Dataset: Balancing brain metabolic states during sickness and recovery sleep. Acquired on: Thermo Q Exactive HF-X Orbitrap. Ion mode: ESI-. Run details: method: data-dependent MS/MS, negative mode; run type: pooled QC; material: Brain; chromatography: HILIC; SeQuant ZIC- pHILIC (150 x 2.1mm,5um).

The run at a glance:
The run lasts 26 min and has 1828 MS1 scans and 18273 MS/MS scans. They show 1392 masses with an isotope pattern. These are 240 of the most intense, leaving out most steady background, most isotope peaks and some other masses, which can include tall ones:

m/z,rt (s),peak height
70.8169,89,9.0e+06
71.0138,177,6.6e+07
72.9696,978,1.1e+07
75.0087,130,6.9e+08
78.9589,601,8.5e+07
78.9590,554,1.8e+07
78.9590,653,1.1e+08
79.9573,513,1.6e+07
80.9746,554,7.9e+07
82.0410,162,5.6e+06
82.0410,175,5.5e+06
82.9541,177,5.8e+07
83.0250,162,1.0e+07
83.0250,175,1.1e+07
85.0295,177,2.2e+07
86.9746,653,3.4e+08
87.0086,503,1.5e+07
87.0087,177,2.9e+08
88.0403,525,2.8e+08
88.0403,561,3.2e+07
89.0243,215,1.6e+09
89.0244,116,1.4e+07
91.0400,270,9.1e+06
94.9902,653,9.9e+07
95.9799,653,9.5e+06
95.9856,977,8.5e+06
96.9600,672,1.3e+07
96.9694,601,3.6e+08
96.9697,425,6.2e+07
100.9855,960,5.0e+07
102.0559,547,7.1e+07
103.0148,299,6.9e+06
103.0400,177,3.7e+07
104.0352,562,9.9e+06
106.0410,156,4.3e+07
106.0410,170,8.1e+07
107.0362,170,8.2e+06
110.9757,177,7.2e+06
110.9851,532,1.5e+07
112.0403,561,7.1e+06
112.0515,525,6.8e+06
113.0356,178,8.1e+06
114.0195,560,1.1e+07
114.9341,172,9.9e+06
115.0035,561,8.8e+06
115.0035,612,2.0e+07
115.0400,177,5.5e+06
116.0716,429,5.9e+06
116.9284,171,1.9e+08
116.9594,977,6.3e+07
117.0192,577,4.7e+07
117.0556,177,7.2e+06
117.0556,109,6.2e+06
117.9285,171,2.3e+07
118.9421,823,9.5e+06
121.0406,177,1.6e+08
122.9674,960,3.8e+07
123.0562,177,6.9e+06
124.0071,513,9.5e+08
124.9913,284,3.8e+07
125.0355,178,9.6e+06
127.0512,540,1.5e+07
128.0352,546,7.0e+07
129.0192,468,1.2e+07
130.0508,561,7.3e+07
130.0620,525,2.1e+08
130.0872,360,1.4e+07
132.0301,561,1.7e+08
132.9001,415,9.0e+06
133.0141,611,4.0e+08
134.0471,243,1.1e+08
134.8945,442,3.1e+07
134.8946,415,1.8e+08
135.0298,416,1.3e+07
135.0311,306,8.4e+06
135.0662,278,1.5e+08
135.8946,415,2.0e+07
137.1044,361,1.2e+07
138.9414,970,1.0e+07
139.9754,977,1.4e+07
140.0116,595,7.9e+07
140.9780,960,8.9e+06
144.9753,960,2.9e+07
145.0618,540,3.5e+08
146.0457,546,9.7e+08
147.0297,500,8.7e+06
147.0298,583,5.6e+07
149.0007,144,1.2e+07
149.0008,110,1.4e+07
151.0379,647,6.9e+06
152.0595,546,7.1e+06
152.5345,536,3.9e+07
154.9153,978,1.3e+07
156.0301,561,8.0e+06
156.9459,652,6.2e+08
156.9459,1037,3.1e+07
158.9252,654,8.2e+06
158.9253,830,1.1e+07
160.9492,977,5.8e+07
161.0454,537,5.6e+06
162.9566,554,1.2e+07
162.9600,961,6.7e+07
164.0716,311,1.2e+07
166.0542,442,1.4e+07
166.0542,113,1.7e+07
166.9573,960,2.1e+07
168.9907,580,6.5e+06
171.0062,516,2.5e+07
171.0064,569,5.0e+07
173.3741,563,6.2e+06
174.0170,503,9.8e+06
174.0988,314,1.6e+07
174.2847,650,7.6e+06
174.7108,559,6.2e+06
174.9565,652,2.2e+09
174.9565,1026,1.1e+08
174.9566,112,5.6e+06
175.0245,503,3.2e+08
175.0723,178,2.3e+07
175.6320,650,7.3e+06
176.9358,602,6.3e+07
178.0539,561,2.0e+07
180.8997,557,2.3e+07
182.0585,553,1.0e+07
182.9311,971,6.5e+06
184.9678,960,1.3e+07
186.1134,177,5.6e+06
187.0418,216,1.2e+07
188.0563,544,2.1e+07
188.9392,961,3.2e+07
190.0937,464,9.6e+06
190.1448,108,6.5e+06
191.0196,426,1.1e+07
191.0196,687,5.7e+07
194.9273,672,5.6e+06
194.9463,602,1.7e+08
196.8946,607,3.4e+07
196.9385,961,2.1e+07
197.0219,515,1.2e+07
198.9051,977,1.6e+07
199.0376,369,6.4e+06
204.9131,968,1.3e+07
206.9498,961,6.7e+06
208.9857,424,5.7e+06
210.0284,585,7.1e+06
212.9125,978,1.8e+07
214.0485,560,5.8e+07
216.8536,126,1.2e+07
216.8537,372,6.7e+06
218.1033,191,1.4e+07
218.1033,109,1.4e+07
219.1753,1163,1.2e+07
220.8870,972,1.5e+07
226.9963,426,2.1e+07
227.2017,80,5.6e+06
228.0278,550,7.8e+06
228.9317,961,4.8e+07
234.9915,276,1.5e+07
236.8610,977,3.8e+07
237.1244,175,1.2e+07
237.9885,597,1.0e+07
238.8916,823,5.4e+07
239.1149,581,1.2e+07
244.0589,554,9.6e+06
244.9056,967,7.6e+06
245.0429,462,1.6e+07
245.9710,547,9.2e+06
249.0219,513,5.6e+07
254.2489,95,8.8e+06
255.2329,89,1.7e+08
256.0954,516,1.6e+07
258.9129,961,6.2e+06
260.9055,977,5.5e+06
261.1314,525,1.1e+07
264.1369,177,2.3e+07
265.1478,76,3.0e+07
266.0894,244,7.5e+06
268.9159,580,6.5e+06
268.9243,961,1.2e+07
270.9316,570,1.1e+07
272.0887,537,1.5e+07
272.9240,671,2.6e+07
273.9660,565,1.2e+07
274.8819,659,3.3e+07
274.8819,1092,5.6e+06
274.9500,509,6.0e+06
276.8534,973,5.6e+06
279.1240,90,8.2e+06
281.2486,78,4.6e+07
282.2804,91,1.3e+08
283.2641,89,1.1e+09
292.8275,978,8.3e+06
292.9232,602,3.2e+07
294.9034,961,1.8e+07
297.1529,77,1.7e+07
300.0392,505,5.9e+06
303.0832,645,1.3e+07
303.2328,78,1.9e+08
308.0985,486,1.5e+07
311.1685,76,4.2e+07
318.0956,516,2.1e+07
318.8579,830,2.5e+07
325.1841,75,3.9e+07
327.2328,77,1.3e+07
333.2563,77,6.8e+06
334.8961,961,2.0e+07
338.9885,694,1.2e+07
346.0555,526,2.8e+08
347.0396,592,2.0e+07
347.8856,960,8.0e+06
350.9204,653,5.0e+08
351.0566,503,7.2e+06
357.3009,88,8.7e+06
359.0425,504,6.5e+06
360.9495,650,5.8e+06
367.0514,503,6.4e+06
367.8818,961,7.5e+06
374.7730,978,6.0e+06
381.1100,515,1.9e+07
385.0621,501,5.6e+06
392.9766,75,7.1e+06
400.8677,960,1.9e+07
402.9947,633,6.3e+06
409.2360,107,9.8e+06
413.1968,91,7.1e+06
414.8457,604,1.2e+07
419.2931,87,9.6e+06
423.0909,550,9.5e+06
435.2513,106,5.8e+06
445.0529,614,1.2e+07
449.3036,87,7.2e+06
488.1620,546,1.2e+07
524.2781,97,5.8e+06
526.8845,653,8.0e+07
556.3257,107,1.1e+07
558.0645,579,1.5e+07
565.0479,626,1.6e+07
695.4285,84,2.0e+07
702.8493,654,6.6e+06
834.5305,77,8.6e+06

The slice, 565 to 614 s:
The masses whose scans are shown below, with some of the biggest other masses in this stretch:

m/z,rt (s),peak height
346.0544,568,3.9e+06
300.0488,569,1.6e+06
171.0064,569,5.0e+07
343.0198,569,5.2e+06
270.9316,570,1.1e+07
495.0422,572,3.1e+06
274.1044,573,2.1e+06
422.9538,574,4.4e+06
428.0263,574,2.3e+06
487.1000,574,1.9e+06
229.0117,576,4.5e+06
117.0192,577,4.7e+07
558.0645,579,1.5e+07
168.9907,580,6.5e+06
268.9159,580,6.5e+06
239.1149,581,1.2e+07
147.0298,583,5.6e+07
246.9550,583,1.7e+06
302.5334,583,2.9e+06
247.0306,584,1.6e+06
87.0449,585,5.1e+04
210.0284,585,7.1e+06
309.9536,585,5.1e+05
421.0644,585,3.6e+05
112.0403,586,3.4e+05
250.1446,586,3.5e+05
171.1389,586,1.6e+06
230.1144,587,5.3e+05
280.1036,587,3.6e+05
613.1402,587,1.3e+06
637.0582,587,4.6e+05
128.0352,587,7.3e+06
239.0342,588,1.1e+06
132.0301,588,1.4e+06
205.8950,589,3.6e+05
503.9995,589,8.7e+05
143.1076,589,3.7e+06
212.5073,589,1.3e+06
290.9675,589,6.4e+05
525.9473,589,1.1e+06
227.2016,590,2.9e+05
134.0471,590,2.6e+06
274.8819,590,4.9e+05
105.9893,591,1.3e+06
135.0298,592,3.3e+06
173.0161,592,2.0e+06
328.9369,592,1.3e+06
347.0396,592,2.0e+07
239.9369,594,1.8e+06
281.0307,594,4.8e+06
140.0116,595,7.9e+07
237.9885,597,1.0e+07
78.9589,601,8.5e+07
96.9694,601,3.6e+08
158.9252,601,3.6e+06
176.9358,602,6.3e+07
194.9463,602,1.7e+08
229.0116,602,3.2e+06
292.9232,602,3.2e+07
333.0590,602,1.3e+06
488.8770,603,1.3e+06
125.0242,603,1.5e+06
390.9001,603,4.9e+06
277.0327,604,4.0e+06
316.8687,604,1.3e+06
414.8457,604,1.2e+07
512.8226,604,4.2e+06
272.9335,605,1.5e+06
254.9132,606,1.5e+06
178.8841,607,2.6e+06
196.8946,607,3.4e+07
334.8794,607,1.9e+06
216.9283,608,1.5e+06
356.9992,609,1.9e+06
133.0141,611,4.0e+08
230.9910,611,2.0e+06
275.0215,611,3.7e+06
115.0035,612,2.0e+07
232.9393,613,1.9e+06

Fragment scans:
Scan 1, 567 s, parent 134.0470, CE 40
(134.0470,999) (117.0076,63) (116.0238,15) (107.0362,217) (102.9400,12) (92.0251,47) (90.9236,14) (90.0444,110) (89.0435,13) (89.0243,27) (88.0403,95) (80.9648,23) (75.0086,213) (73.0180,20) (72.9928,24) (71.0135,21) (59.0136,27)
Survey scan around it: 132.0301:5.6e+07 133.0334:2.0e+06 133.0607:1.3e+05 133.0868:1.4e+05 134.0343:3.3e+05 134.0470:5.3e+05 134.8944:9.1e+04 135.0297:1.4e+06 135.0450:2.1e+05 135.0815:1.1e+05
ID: Composition C5H4N5-; not identified further.

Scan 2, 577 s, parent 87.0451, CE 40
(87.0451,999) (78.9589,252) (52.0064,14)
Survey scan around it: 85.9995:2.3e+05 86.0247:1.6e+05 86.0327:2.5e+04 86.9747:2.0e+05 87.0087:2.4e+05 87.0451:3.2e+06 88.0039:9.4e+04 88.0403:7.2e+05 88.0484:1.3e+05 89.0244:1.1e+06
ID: Composition C4H7O2-; not identified further. This ion alone may not settle the call.

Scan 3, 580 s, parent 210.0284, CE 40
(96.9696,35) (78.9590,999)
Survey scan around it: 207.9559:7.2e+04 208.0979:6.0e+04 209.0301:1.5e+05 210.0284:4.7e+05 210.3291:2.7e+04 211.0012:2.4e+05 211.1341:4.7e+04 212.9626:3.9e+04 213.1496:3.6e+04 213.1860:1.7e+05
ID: Likely Phosphocreatine, CN(CC(=O)O)C(=N)NP(=O)(O)O (C4H10N3O5P, [M-H]-). (p = 0.75). Class: Carboxylic acids and derivatives.
Assigned peaks: 78.9590 = O3P- metaphosphate
Chance of each structure for C4H10N3O5P [M-H]-: Phosphocreatine, CN(CC(=O)O)C(=N)NP(=O)(O)O, p=0.75; not listed, p=0.25

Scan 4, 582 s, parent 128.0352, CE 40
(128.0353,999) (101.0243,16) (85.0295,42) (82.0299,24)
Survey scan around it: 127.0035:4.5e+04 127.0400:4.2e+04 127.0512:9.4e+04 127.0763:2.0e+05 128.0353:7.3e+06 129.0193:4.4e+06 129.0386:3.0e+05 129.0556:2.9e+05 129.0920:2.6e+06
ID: Composition C5H6NO3-; not identified further. (p = 1.00).
Assigned peaks: 82.0299 = C4H4NO- loss of CH2O2; 85.0295 = C4H5O2- loss of HNCO; 101.0243 = C4H5O3- loss of HCN; 128.0353 = C5H6NO3- (precursor)

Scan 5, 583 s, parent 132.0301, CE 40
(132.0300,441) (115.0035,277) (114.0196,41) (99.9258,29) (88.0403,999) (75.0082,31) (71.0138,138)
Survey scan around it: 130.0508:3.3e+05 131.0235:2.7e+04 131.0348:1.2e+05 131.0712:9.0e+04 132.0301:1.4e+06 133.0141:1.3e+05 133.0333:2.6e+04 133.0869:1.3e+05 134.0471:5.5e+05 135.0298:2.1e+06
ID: [M-H]- of C4H7NO4; probably Aspartic acid, NC(CC(=O)O)C(=O)O or a near isomer. (p = 0.88). Class: Carboxylic acids and derivatives.
Assigned peaks: 71.0138 = C3H3O2- loss of CH3NO2; 88.0403 = C3H6NO2- loss of CO2; 114.0196 = C4H4NO3- loss of H2O; 115.0035 = C4H3O4- loss of NH3; 132.0300 = C4H6NO4- (precursor)
Chance of each structure for C4H7NO4 [M-H]-: Aspartic acid, NC(CC(=O)O)C(=O)O, p=0.49; not listed, p=0.51

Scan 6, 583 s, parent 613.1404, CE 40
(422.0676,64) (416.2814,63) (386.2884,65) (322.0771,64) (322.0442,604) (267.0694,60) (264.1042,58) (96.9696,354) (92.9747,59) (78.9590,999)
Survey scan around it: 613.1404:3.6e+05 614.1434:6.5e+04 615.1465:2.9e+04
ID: Likely CMP-N-acetyl-beta-neuraminate, CC(=O)NC1C(O)CC(OP(=O)(O)OCC2OC(n3ccc(N)nc3=O)C(O)C2O)(C(=O)O)OC1C(O)C(O)CO (C20H31N4O16P, [M-H]-). (p = 0.75). Class: Pyrimidine nucleotides.
Assigned peaks: 78.9590 = O3P- metaphosphate; 92.9747 = CH2O3P-; 96.9696 = H2O4P- dihydrogen phosphate; 322.0442 = C9H13N3O8P- (piece *OP(=O)(O)OCC1OC(n2ccc(N)nc2=O)C(O)C1O); 322.0771 = C11H16NO10-; 422.0676 = C13H16N3O13-
Chance of each structure for C20H31N4O16P [M-H]-: CMP-N-acetyl-beta-neuraminate, CC(=O)NC1C(O)CC(OP(=O)(O)OCC2OC(n3ccc(N)nc3=O)C(O)C2O)(C(=O)O)OC1C(O)C(O)CO, p=0.75; not listed, p=0.25

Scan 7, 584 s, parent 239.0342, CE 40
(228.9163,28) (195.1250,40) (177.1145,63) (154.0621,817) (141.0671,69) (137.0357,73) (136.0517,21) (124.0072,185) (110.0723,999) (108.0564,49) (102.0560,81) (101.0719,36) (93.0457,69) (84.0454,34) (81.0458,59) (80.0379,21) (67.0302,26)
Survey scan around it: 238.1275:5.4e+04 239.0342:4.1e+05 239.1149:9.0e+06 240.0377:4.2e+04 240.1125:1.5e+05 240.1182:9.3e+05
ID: Formula: undetermined. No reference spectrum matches. The spectrum may be mixed.

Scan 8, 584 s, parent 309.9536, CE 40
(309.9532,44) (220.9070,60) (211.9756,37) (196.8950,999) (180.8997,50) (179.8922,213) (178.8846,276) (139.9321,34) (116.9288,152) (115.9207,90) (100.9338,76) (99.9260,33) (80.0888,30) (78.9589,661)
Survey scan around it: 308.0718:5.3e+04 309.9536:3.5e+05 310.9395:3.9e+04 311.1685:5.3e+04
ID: Likely inorganic or metal-containing ion. (p = 0.80)

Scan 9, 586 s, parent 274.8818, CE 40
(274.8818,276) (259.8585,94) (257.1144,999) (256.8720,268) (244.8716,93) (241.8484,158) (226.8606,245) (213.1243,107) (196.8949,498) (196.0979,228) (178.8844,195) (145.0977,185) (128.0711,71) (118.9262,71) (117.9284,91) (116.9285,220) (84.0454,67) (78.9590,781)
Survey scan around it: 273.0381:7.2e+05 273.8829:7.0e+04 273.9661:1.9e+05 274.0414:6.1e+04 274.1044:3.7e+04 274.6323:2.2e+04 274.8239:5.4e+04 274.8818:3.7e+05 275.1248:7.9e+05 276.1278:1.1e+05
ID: Formula: undetermined. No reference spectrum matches. The spectrum may be mixed.

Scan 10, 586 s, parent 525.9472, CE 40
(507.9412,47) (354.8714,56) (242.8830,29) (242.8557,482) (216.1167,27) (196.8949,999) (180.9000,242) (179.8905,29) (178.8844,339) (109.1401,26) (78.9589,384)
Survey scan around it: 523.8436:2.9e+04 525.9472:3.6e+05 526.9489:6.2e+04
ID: Likely inorganic or metal-containing ion. (p = 0.80)

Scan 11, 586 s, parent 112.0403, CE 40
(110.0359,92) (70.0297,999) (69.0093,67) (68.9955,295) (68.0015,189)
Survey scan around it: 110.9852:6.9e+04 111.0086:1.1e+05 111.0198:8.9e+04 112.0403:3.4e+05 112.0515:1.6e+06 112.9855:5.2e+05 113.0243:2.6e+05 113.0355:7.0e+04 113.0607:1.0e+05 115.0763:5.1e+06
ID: Likely formula C5H7NO2 ([M-H]-, ion C5H6NO2-). (p = 0.94).
Assigned peaks: 70.0297 = C3H4NO- loss of C2H2O
Chance of each structure for C5H7NO2 [M-H]-: Glutarimide, O=C1CCCC(=O)N1, p=0.13; N-(1-hydroxyethenyl)prop-2-enamide, C=CC(=O)NC(=C)O, p=0.13; not listed, p=0.74

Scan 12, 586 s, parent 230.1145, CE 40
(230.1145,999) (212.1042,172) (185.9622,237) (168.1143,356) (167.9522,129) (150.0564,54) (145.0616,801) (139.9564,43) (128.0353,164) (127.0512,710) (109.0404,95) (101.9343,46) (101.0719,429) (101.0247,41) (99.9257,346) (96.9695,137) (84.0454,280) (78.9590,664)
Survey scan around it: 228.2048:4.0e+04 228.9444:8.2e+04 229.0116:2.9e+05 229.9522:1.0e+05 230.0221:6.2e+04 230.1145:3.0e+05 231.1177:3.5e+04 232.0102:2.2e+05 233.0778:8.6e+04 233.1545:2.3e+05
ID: Likely formula C9H17N3O4 ([M-H]-, ion C9H16N3O4-). (p = 1.00).
Assigned peaks: 84.0454 = C4H6NO-; 101.0247 = C4H5O3-; 101.0719 = C4H9N2O-; 109.0404 = C5H5N2O-; 127.0512 = C5H7N2O2-; 128.0353 = C5H6NO3-; 145.0616 = C5H9N2O3- loss of C4H7NO; 150.0564 = C8H8NO2-; 168.1143 = C8H14N3O- loss of CH2O3; 212.1042 = C9H14N3O3- loss of H2O; 230.1145 = C9H16N3O4- (precursor)
Chance of each structure for C9H17N3O4 [M-H]-: 5-amino-2-(4-aminobutanoylamino)-5-oxopentanoic acid, NCCCC(=O)NC(CCC(N)=O)C(=O)O (in silico), p=0.18; not listed, p=0.82

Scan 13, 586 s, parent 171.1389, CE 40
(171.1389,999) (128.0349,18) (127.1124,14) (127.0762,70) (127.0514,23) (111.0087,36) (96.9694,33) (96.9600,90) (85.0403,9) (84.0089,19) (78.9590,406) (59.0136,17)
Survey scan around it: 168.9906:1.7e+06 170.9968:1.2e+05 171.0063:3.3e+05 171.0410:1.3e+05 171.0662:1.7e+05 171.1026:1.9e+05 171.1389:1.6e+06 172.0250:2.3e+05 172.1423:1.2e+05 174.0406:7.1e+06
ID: Ion formula probably C10H19O2-. This scan alone may not settle the call.

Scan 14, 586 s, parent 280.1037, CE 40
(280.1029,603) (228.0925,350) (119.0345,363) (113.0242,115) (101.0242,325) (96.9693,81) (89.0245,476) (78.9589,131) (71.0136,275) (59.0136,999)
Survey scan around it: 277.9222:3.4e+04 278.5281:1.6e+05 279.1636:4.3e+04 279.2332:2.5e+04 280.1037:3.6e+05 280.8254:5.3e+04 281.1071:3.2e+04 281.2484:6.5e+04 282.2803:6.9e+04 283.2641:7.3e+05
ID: Composition C10H18NO8-; not identified further. (p = 1.00).
Assigned peaks: 59.0136 = C2H3O2-; 71.0136 = C3H3O2-; 89.0245 = C3H5O3-; 101.0242 = C4H5O3-; 113.0242 = C5H5O3-; 119.0345 = C4H7O4-; 280.1029 = C10H18NO8- (precursor)

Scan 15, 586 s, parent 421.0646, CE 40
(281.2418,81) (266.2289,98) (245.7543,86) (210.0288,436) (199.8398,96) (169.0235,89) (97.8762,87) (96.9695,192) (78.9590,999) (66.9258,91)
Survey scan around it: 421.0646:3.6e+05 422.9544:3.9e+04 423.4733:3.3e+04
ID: Comes out with scan 3, and the two masses fit one molecule, C4H10N3O5P, as [M-H]- there and [2M-H]- here. From this scan alone: Likely inorganic or metal-containing ion. (p = 0.80)

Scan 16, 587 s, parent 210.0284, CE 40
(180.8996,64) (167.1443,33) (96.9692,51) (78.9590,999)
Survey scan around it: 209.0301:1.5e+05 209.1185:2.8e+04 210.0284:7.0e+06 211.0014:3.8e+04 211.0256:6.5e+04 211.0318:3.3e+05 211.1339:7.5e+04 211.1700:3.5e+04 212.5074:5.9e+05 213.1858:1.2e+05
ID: Tentatively Phosphocreatine, CN(CC(=O)O)C(=N)NP(=O)(O)O (C4H10N3O5P, [M-H]-). (p = 0.52). Class: Carboxylic acids and derivatives.
Assigned peaks: 78.9590 = O3P-; 96.9692 = H2O4P-
Chance of each structure for C4H10N3O5P [M-H]-: Phosphocreatine, CN(CC(=O)O)C(=N)NP(=O)(O)O, p=0.52; phosphono 2-[carbamimidoyl(methyl)amino]acetate, CN(CC(=O)OP(=O)(O)O)C(=N)N, p=0.05; not listed, p=0.43

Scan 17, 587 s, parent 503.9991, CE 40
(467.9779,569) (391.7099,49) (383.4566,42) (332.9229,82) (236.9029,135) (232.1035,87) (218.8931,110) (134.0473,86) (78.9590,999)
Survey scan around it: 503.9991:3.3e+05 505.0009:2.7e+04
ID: Mass differences fit 2 H2O to 467.9779. Formula: undetermined. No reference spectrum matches.

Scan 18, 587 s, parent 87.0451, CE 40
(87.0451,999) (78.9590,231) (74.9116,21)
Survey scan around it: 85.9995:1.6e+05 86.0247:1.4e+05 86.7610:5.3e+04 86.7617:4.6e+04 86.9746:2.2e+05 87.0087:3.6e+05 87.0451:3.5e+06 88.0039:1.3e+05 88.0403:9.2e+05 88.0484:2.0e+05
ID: Ion formula probably C4H7O2-. This scan alone may not settle the call.

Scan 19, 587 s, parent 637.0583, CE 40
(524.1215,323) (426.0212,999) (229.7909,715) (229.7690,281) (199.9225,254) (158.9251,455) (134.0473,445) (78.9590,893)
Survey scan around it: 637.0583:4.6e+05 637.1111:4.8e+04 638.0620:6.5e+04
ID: Likely inorganic or metal-containing ion. (p = 0.65)

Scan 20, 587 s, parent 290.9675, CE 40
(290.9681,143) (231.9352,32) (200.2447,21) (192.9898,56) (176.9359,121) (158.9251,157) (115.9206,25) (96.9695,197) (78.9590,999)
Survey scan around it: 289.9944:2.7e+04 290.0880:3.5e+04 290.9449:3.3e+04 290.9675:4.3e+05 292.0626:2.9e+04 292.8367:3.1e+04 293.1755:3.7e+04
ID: Ion formula probably C5H9O10P2-. (p = 0.87).
Assigned peaks: 78.9590 = O3P-; 96.9695 = H2O4P-; 176.9359 = H3O7P2-; 192.9898 = C5H6O6P- loss of H3PO4; 290.9681 = C5H9O10P2- (precursor)

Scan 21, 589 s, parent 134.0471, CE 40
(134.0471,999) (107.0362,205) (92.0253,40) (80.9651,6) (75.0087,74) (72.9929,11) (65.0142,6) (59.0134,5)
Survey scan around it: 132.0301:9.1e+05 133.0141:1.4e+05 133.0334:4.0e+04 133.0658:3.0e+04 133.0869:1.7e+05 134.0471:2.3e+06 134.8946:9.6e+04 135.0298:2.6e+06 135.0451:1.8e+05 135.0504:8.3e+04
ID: Composition C5H4N5-; not identified further. (p = 1.00).
Assigned peaks: 92.0253 = C4H2N3- loss of CH2N2; 107.0362 = C4H3N4- loss of HCN; 134.0471 = C5H4N5- (precursor)

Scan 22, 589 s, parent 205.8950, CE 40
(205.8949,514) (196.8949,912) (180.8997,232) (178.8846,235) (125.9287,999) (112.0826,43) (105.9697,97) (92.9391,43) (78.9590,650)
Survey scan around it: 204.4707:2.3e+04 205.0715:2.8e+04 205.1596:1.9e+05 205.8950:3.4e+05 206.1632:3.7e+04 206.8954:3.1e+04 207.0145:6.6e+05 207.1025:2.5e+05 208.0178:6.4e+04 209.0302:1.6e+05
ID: Likely inorganic or metal-containing ion. (p = 0.80)

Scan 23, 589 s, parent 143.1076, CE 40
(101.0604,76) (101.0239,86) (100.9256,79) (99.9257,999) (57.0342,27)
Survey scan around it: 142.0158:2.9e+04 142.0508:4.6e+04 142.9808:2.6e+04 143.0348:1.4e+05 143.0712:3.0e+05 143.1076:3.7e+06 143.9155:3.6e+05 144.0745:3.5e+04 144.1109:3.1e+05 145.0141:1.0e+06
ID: Likely formula C8H16O2 ([M-H]-, ion C8H15O2-). Much of the strong signal is not assigned to this ion.

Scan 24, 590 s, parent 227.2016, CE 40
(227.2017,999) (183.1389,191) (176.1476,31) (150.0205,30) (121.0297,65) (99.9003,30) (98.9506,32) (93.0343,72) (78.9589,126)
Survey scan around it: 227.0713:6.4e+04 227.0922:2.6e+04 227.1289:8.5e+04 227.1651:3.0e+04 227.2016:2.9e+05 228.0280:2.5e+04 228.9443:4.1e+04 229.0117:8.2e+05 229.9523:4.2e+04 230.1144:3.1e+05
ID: Likely formula C14H28O2 ([M-H]-, ion C14H27O2-).

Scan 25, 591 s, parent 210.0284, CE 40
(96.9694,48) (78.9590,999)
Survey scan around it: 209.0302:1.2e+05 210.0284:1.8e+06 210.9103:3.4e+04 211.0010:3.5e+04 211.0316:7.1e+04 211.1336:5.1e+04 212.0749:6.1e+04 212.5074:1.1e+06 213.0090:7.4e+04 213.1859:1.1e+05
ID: Likely Phosphocreatine, CN(CC(=O)O)C(=N)NP(=O)(O)O (C4H10N3O5P, [M-H]-). (p = 0.75).
Assigned peaks: 78.9590 = O3P- metaphosphate; 96.9694 = H2O4P- dihydrogen phosphate
Chance of each structure for C4H10N3O5P [M-H]-: Phosphocreatine, CN(CC(=O)O)C(=N)NP(=O)(O)O, p=0.75; not listed, p=0.25

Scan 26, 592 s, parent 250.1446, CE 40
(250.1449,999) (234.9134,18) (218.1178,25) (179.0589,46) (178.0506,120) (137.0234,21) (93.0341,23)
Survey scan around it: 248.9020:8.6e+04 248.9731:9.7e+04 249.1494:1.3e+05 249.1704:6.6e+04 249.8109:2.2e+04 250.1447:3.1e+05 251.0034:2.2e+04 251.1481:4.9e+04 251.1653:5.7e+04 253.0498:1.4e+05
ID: Likely formula C14H21NO3 ([M-H]-, ion C14H20NO3-). (p = 0.91).
Assigned peaks: 93.0341 = C6H5O-; 137.0234 = C7H5O3-; 178.0506 = C9H8NO3- loss of C5H12; 179.0589 = C9H9NO3-•; 218.1178 = C13H16NO2- loss of CH4O; 250.1449 = C14H20NO3- (precursor)

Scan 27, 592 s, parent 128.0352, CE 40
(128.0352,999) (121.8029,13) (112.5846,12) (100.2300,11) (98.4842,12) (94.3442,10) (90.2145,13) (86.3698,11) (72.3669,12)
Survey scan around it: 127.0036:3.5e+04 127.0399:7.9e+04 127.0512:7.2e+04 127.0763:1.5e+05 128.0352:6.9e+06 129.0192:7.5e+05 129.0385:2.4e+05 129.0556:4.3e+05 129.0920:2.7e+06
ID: Composition C5H6NO3-; not identified further. This scan alone may not settle the call.

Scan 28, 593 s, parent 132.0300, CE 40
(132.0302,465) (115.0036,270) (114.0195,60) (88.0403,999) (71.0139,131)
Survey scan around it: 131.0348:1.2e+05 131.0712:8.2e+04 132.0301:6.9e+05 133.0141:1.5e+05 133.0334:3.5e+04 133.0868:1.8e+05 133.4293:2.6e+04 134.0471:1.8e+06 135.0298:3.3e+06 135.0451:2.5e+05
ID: Composition C4H6NO4-; not identified further. (p = 1.00). Class: Carboxylic acids and derivatives.
Assigned peaks: 71.0139 = C3H3O2- loss of CH3NO2; 88.0403 = C3H6NO2- loss of CO2; 114.0195 = C4H4NO3- loss of H2O; 115.0036 = C4H3O4- loss of NH3; 132.0302 = C4H6NO4- (precursor)

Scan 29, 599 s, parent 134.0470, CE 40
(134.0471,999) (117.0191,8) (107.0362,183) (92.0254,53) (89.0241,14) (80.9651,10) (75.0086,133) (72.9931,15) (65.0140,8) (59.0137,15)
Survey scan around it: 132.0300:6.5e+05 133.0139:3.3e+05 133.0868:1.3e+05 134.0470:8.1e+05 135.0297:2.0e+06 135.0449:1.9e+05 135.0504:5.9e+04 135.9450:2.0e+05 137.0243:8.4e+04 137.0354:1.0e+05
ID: Composition C5H4N5-; not identified further. (p = 1.00).
Assigned peaks: 65.0140 = C3HN2- loss of C2H3N3; 92.0254 = C4H2N3- loss of CH2N2; 107.0362 = C4H3N4- loss of HCN; 134.0471 = C5H4N5- (precursor)

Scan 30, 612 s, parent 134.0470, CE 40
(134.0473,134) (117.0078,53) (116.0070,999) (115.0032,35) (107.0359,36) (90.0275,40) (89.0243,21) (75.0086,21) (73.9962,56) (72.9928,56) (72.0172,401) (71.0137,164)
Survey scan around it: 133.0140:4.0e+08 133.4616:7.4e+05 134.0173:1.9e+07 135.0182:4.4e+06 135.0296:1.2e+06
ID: Ion formula probably C5H4N5-. The call may need more than this one scan. Much of the strong signal is not assigned to this ion. The spectrum may be mixed.

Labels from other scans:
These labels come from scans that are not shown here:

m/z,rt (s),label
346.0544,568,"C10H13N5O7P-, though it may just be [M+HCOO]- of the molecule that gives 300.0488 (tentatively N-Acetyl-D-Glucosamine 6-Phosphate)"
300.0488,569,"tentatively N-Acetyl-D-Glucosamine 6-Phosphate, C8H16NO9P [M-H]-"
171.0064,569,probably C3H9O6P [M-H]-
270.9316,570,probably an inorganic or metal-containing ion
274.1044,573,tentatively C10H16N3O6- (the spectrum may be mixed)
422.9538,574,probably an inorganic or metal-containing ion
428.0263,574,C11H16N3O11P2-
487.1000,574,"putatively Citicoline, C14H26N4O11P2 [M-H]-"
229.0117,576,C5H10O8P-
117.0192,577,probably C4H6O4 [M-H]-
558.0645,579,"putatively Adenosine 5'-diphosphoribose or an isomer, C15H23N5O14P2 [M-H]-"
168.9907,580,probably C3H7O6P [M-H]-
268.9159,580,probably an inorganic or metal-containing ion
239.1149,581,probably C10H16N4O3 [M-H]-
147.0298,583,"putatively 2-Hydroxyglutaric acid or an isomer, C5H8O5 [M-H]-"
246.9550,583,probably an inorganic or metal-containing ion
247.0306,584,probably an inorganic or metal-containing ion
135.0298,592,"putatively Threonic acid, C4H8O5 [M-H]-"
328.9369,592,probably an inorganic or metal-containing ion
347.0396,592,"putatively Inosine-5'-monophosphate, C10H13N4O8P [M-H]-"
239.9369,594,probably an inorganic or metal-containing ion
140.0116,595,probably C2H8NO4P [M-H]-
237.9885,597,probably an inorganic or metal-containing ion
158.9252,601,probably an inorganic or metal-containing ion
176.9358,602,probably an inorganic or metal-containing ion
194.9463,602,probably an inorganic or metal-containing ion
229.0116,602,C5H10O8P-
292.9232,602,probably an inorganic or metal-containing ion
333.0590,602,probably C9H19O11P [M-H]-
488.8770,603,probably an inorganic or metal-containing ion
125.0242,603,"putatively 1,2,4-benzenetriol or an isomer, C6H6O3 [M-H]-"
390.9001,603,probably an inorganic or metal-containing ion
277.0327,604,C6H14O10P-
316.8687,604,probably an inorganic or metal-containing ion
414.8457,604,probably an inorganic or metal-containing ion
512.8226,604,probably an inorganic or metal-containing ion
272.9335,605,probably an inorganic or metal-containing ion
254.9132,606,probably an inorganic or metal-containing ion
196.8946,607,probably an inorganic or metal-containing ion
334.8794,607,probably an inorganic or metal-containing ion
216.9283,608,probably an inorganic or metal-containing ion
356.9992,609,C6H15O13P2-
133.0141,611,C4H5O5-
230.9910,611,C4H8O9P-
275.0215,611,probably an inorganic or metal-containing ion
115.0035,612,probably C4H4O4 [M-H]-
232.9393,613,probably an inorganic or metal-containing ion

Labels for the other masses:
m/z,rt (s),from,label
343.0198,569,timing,probably [2M-H]- of the molecule that gives 171.0064 (C3H9O6P)
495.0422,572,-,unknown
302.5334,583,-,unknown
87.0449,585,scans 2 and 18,probably C4H7O2-
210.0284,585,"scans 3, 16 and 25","likely Phosphocreatine, C4H10N3O5P [M-H]-"
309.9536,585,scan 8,probably an inorganic or metal-containing ion
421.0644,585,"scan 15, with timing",probably [2M-H]- of the molecule that gives 210.0284 (likely Phosphocreatine)
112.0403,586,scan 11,probably C5H7NO2 [M-H]-
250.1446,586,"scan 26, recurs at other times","probably C14H21NO3 [M-H]- (perhaps background, or a peak's tail)"
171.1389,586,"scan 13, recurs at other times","tentatively C10H19O2- (perhaps background, or a peak's tail)"
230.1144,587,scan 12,probably C9H17N3O4 [M-H]-
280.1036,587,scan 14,C10H18NO8-
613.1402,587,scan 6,"likely CMP-N-acetyl-beta-neuraminate, C20H31N4O16P [M-H]-"
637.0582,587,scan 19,probably an inorganic or metal-containing ion
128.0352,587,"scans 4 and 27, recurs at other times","C5H6NO3- (perhaps background, or a peak's tail)"
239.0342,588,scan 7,unknown
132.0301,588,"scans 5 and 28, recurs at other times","likely Aspartic acid or an isomer, C4H7NO4 [M-H]- (perhaps background, or a peak's tail)"
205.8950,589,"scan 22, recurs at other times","probably an inorganic or metal-containing ion (perhaps background, or a peak's tail)"
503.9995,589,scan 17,unknown
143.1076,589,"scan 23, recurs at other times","probably C8H16O2 [M-H]- (the spectrum may be mixed) (perhaps background, or a peak's tail)"
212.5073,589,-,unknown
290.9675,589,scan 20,tentatively C5H9O10P2-
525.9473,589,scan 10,probably an inorganic or metal-containing ion
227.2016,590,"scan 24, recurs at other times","probably C14H28O2 [M-H]- (perhaps background, or a peak's tail)"
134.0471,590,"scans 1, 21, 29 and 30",probably C5H4N5-
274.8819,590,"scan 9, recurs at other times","unknown (perhaps background, or a peak's tail)"
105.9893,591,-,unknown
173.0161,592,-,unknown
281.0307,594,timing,probably [2M-H]- of the molecule that gives 140.0116 (C2H8NO4P)
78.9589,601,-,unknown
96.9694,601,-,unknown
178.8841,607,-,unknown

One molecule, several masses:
- At 569 s, 2 masses probably come from one molecule, C3H9O6P: 171.0064 [M-H]- and 343.0198 [2M-H]-.
- At 585 s, 2 masses probably come from one molecule, likely Phosphocreatine (C4H10N3O5P): 210.0284 [M-H]- and 421.0644 [2M-H]-.
- At 595 s, 2 masses probably come from one molecule, C2H8NO4P: 140.0116 [M-H]- and 281.0307 [2M-H]-.